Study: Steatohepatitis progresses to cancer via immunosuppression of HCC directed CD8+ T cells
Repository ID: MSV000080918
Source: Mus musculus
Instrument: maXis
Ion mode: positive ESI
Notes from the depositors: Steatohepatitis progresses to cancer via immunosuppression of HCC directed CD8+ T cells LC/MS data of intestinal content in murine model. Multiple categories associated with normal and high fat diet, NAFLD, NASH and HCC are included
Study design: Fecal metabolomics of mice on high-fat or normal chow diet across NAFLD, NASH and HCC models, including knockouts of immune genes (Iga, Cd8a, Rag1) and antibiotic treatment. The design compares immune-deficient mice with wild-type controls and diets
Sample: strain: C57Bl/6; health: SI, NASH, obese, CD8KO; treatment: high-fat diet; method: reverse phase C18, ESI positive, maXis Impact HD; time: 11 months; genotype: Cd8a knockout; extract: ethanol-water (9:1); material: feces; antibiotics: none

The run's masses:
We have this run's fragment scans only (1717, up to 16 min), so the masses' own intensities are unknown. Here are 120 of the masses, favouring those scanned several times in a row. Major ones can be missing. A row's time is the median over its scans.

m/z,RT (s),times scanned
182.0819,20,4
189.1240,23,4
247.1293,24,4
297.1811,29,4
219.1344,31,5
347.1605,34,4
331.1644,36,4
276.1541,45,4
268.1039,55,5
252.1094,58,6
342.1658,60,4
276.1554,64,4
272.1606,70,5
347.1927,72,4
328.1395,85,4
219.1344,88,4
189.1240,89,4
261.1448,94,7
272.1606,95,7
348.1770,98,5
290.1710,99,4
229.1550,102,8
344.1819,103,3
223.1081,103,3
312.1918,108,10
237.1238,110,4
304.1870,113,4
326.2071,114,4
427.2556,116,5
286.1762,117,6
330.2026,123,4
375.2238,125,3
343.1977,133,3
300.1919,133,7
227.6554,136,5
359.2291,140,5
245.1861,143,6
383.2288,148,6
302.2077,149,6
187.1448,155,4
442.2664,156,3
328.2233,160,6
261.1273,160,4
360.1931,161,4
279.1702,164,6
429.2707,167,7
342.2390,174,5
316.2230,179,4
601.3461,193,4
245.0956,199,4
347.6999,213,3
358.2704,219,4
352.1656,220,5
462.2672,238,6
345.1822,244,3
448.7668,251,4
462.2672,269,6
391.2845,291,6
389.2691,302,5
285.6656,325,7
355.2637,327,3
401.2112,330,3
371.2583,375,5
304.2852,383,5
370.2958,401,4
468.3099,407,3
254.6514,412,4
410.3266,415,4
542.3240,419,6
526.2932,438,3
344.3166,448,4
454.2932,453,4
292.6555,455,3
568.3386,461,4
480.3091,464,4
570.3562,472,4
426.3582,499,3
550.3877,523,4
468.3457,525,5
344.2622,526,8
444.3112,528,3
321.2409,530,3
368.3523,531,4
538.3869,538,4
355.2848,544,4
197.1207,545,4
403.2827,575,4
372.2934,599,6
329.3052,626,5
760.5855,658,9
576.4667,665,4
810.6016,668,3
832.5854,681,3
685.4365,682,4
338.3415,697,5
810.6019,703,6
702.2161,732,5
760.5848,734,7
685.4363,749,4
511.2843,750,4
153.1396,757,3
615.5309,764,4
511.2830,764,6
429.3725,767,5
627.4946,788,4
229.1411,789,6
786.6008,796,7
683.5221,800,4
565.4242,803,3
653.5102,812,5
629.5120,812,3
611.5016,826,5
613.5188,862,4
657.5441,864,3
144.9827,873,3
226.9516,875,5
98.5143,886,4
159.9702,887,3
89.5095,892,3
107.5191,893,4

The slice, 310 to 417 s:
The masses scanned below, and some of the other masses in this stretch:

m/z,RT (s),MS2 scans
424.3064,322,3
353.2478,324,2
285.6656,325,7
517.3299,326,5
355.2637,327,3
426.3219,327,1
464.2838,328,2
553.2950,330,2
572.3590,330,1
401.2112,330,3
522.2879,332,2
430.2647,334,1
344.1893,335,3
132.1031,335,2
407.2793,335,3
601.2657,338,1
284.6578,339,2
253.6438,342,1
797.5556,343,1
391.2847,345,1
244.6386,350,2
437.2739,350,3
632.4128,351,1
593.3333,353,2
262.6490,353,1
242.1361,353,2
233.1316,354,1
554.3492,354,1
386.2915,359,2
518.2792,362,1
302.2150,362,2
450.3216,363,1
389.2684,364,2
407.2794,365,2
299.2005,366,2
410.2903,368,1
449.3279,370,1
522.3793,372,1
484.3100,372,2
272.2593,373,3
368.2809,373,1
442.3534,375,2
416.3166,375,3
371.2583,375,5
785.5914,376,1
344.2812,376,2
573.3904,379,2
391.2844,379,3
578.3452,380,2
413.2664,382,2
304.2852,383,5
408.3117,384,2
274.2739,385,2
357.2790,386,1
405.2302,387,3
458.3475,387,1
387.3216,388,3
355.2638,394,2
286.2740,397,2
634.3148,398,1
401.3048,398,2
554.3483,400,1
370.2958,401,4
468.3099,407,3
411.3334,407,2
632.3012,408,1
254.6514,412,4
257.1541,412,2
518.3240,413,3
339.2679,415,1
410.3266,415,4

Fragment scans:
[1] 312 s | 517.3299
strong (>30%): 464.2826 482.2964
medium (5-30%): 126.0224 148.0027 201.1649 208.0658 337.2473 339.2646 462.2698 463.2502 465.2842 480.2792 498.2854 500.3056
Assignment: Composition C26H49N2O6S+; not identified further.

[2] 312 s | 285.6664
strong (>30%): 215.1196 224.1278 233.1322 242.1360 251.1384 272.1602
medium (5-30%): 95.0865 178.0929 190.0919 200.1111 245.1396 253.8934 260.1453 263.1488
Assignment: No confident formula. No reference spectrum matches.

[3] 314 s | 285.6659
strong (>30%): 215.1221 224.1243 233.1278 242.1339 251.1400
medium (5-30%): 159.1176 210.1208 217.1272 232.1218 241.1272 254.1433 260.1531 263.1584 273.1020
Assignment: No confident formula. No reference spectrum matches.

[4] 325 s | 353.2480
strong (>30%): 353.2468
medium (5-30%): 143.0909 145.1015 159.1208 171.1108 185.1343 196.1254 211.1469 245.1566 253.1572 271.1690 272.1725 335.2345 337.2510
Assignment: Small ions: 145.1015 C11H13+. No confident formula. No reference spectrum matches.

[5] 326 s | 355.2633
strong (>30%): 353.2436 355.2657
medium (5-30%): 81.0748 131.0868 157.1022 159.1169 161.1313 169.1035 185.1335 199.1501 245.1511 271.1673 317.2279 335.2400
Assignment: Ion formula probably C24H35O2+.

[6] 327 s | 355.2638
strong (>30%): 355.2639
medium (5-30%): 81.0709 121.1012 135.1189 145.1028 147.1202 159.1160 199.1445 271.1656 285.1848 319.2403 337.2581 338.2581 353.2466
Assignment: Ion formula probably C24H35O2+.

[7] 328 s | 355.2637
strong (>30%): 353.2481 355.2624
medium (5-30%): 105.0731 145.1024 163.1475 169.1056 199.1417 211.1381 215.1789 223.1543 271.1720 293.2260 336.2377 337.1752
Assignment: Small ions: 145.1024 C11H13+. No confident formula. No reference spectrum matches.

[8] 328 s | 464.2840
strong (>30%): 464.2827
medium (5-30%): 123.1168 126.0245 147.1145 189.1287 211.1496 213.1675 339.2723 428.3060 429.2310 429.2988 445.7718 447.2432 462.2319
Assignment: Ion formula probably C26H42NO4S+. This scan alone may not settle the call.

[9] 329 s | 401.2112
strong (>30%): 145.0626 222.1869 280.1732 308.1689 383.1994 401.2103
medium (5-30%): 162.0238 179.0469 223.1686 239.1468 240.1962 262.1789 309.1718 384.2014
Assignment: Likely formula C19H32N2O5S ([M+H]+, ion C19H33N2O5S+). (p = 0.80).
Annotated peaks:
- 179.0469 C8H7N2O3+
- 222.1869 C14H24NO+
- 239.1468 C14H23OS+
- 240.1962 C14H26NO2+
- 280.1732 C16H26NOS+
- 308.1689 C17H26NO2S+
- 401.2103 precursor

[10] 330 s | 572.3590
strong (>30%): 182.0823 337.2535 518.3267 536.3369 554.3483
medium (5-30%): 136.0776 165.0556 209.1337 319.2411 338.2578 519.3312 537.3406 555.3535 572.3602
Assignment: Tyr-CA, CC(CCC(=O)NC(Cc1ccc(O)cc1)C(=O)O)C1CCC2C3C(O)CC4CC(O)CCC4(C)C3CC(O)C12C or a close isomer (C33H49NO7, [M+H]+). (p = 0.93). Class: Steroids and steroid derivatives.
Annotated peaks:
- 165.0556 C9H9O3+
- 182.0823 C9H12NO3+
- 209.1337 C16H17+
- 337.2535 C24H33O+
- 554.3483 C33H48NO6+
- 572.3602 precursor
Candidates for C33H49NO7 [M+H]+, with the chance of each:
- Tyr-CA, CC(CCC(=O)NC(Cc1ccc(O)cc1)C(=O)O)C1CCC2C3C(O)CC4CC(O)CCC4(C)C3CC(O)C12C (0.20)
- something else (0.80)

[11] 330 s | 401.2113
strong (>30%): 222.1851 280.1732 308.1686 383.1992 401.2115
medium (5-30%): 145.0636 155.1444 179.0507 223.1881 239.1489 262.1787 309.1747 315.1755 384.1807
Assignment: Likely formula C19H32N2O5S ([M+H]+, ion C19H33N2O5S+).

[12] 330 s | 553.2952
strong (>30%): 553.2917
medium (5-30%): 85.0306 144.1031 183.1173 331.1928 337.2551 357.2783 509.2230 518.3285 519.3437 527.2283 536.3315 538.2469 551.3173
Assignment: Small ions: 144.1031 C7H14NO2+. No confident formula. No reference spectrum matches.

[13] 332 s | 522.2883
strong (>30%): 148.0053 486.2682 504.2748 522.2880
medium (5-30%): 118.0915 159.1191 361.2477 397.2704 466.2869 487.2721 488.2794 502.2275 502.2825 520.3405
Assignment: Composition C26H45NNaO6S+; not identified further.

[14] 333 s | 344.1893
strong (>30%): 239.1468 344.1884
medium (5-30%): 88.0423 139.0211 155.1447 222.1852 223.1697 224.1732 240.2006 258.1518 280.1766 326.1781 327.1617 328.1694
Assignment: Ranked ion formulas (unconfirmed): C17H30NO4S+, score 0.33. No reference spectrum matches.

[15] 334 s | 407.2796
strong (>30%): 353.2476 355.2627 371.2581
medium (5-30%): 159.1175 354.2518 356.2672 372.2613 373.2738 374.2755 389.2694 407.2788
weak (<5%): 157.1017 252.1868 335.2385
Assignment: [M+H]+ of C24H38O5; a weak lead is 3-Dehydrocholic acid, CC(CCC(=O)O)C1CCC2C3C(O)CC4CC(=O)CCC4(C)C3CC(O)C12C or something close to it. (p = 0.51). Class: Steroids and steroid derivatives.
Annotated peaks:
- 157.1017 C12H13+
- 159.1175 C12H15+
- 335.2385 C24H31O+
- 353.2476 C24H33O2+
- 371.2581 C24H35O3+
- 389.2694 C24H37O4+
- 407.2788 precursor
Candidates for C24H38O5 [M+H]+, with the chance of each:
- 3-Dehydrocholic acid, CC(CCC(=O)O)C1CCC2C3C(O)CC4CC(=O)CCC4(C)C3CC(O)C12C (0.24)
- something else (0.76)

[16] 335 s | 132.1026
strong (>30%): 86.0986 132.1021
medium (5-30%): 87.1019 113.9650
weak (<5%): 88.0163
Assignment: Ion formula probably C6H14NO2+. This scan alone may not settle the call.

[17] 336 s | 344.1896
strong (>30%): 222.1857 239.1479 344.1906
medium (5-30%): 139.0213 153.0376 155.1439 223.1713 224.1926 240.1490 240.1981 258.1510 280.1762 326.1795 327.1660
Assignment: Likely formula C17H29NO4S ([M+H]+, ion C17H30NO4S+). (p = 0.78).
Annotated peaks:
- 139.0213 C7H7OS+
- 153.0376 C8H9OS+
- 155.1439 C10H19O+
- 222.1857 C14H24NO+
- 223.1713 C14H23O2+
- 239.1479 C14H23OS+
- 240.1981 C14H26NO2+
- 258.1510 C16H20NO2+
- 326.1795 C17H28NO3S+
- 344.1906 precursor

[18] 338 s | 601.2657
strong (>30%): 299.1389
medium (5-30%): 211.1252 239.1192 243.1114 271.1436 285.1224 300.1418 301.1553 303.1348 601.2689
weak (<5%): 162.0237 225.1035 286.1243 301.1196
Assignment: Composition C33H37N4O7+; not identified further. (p = 0.95). Class: Tetrapyrroles and derivatives.
Annotated peaks:
- 239.1192 C15H15N2O+
- 285.1224 C13H19NO6+•
- 299.1389 C14H21NO6+•
- 301.1553 C17H21N2O3+
- 303.1348 C16H19N2O4+
- 601.2689 precursor

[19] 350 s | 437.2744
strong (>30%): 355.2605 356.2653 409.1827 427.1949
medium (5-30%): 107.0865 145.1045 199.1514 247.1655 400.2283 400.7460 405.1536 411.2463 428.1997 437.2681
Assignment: Small ions: 107.0865 C8H11+. No confident formula. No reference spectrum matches.

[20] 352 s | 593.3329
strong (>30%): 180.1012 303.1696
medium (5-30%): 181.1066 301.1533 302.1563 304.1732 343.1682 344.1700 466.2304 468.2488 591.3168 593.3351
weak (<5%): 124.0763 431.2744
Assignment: Likely formula C33H44N4O6 ([M+H]+, ion C33H45N4O6+). (p = 0.97). Class: Tetrapyrroles and derivatives.
Annotated peaks:
- 124.0763 C7H10NO+
- 180.1012 C8H12N4O+•
- 343.1682 C19H23N2O4+
- 344.1700 C14H24N4O6+•
- 593.3351 precursor
Candidates for C33H44N4O6 [M+H]+, with the chance of each:
- Urobilinogen, CCC1=C(C)C(Cc2[nH]c(Cc3[nH]c(CC4NC(=O)C(C)=C4CC)c(C)c3CCC(=O)O)c(CCC(=O)O)c2C)NC1=O (0.47)
- CCC1=C(C)C(Cc2[nH]c(Cc3[nH]c(CC4NC(=O)C(CC)=C4C)c(C)c3CCC(=O)O)c(CCC(=O)O)c2C)NC1=O (0.14)
- something else (0.39)

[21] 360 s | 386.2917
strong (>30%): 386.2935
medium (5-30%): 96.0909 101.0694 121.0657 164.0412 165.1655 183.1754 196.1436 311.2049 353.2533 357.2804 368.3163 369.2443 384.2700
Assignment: Ion formula probably C21H40NO5+. This scan alone may not settle the call.

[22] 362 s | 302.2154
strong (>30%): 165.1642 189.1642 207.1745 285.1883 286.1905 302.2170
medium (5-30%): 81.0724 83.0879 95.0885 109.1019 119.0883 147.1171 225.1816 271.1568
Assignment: Ion formula probably C16H32NO2S+. This scan alone may not settle the call. (p = 0.80).
Annotated peaks:
- 109.1019 C8H13+
- 147.1171 C11H15+
- 165.1642 C12H21+
- 189.1642 C14H21+
- 207.1745 C14H23O+
- 285.1883 C16H29O2S+
- 302.2170 precursor

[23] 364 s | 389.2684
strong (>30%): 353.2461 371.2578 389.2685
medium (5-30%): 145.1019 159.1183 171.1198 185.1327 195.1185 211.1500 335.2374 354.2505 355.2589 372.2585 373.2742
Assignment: Composition C24H37O4+; not identified further. This scan alone may not settle the call.

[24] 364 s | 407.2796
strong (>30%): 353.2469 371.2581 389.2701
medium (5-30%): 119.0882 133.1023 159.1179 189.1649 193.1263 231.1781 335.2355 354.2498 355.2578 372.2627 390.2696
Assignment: Composition C24H39O5+; not identified further. This scan alone may not settle the call. (p = 0.97).
Annotated peaks:
- 133.1023 C10H13+
- 159.1179 C12H15+
- 189.1649 C14H21+
- 371.2581 C24H35O3+
- 389.2701 C24H37O4+

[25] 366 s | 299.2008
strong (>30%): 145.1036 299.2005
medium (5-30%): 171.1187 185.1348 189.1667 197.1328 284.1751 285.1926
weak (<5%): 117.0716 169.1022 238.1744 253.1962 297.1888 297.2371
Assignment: Ion formula probably C20H27O2+.

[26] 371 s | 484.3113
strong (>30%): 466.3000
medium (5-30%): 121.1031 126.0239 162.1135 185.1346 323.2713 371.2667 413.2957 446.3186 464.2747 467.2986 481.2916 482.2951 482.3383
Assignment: [M+H]+ of C26H45NO5S; a weak lead is Taurolithocholic acid, CC(CCC(=O)NCCS(=O)(=O)O)C1CCC2C3CCC4CC(O)CCC4(C)C3CCC12C or something close to it. (p = 0.56). Class: Steroids and steroid derivatives.
Annotated peaks:
- 162.1135 C7H16NO3+
- 466.3000 C26H44NO4S+
Candidates for C26H45NO5S [M+H]+, with the chance of each:
- Taurolithocholic acid, CC(CCC(=O)NCCS(=O)(=O)O)C1CCC2C3CCC4CC(O)CCC4(C)C3CCC12C (0.36)
- something else (0.64)

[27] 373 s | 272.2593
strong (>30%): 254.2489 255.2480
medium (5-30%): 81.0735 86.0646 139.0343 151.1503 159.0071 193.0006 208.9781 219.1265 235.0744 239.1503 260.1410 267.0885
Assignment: Composition C16H34NO2+; not identified further.

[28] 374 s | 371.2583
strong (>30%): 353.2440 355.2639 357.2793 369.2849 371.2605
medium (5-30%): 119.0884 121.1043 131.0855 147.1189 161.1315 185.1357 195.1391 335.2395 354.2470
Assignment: Composition C24H35O3+; not identified further.

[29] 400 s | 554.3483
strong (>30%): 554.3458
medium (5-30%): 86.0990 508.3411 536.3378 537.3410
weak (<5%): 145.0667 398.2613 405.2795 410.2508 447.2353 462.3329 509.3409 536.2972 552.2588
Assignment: No confident formula. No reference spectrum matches.

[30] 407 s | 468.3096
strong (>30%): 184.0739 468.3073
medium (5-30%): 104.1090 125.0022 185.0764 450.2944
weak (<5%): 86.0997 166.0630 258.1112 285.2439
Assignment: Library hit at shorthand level: LPC 14:0 | C22H46NO7P | [M+H]+. The spectrum gives chain length, not branching or attachment site. Compound class: lysophosphatidylcholine.
Annotated peaks:
- 184.0739 C5H15NO4P+
- 258.1112 C8H21NO6P+
- 285.2439 C17H33O3+
- 468.3073 precursor

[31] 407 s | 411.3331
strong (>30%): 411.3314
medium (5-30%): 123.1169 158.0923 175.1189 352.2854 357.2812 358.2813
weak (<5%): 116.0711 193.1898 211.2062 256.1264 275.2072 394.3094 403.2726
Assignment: Precursor loses NH3 to 394.3094. Small ions: 123.1169 C9H15+, 116.0711 C5H10NO2+. No confident formula. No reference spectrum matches.

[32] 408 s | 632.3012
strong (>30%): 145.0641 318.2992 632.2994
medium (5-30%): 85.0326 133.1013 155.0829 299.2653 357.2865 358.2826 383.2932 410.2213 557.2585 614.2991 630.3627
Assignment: Small ions: 133.1013 C10H13+. No confident formula. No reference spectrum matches.

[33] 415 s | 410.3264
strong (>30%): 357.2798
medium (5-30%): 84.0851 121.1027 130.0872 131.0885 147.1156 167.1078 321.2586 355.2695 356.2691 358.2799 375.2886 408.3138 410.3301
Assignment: Composition C24H44NO4+; not identified further. (p = 1.00). Class: Steroids and steroid derivatives.
Annotated peaks:
- 130.0872 C6H12NO2+
- 167.1078 C10H15O2+
- 321.2586 C24H33+
- 357.2798 C24H37O2+
- 410.3301 precursor
Candidates for C24H40O4 [M+NH4]+, with the chance of each:
- Deoxycholic acid, CC(CCC(=O)O)C1CCC2C3CCC4CC(O)CCC4(C)C3CC(O)C12C (0.07)
- Hyodeoxycholic acid, CC(CCC(=O)O)C1CCC2C3CC(O)C4CC(O)CCC4(C)C3CCC12C (0.05)
- ChenoDeoxyCholic acid, CC(CCC(=O)O)C1CCC2C3C(O)CC4CC(O)CCC4(C)C3CCC12C (0.04)
- something else (0.84)

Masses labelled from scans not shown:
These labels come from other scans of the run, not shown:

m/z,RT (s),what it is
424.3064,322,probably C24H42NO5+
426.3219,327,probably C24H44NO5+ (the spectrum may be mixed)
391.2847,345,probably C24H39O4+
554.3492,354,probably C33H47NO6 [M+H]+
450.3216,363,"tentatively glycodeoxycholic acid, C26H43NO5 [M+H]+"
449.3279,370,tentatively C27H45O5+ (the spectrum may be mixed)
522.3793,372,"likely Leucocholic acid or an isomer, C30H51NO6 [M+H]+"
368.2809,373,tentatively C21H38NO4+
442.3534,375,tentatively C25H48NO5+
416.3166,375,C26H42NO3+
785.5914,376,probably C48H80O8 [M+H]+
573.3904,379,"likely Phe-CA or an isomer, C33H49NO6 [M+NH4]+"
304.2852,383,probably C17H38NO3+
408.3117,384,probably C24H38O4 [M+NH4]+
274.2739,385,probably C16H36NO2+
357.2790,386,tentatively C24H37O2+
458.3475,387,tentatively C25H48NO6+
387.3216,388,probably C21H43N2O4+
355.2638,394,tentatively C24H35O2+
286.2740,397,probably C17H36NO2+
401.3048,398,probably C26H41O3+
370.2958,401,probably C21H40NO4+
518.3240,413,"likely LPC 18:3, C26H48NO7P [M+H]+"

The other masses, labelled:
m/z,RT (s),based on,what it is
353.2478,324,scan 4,unlabelled
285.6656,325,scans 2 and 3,unlabelled
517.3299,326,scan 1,probably C26H49N2O6S+
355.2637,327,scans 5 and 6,tentatively C24H35O2+
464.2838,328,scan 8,tentatively C26H42NO4S+
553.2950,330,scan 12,unlabelled
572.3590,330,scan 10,"Tyr-CA or an isomer, C33H49NO7 [M+H]+"
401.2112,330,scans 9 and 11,probably C19H32N2O5S [M+H]+
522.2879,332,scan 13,probably C26H45NNaO6S+
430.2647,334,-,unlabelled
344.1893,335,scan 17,probably C17H29NO4S [M+H]+
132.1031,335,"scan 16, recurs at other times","tentatively C6H14NO2+ (perhaps background, or a peak's tail)"
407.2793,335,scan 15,"tentatively 3-Dehydrocholic acid or an isomer, C24H38O5 [M+H]+"
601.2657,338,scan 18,C33H37N4O7+
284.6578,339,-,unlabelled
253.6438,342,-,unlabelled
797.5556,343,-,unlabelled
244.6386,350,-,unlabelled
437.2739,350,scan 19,unlabelled
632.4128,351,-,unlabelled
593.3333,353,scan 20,probably C33H44N4O6 [M+H]+
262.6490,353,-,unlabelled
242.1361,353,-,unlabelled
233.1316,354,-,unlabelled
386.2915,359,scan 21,tentatively C21H40NO5+
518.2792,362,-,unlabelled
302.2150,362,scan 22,tentatively C16H32NO2S+
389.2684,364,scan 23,probably C24H37O4+
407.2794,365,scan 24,probably C24H39O5+
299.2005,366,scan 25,tentatively C20H27O2+
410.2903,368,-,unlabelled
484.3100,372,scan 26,"tentatively Taurolithocholic acid or an isomer, C26H45NO5S [M+H]+"
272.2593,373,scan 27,probably C16H34NO2+
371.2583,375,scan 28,probably C24H35O3+
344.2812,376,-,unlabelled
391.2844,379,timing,probably [M+H]+ of the molecule that gives 408.3117 (C24H38O4)
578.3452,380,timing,probably [M+Na]+ of the molecule that gives 573.3904 (likely Phe-CA or an isomer)
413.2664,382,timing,probably [M+Na]+ of the molecule that gives 408.3117 (C24H38O4)
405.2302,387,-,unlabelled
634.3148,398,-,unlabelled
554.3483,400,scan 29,unlabelled
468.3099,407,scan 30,"putatively LPC 14:0, C22H46NO7P [M+H]+"
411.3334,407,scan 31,unlabelled
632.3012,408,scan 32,unlabelled
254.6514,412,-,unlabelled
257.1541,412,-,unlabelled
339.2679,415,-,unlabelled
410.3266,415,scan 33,C24H44NO4+

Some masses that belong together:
- At 379 s, 2 masses probably come from one molecule, likely Phe-CA or an isomer (C33H49NO6): 573.3904 [M+NH4]+ and 578.3452 [M+Na]+.
- At 384 s, 3 masses probably come from one molecule, C24H38O4: 408.3117 [M+NH4]+, 391.2844 [M+H]+ and 413.2664 [M+Na]+.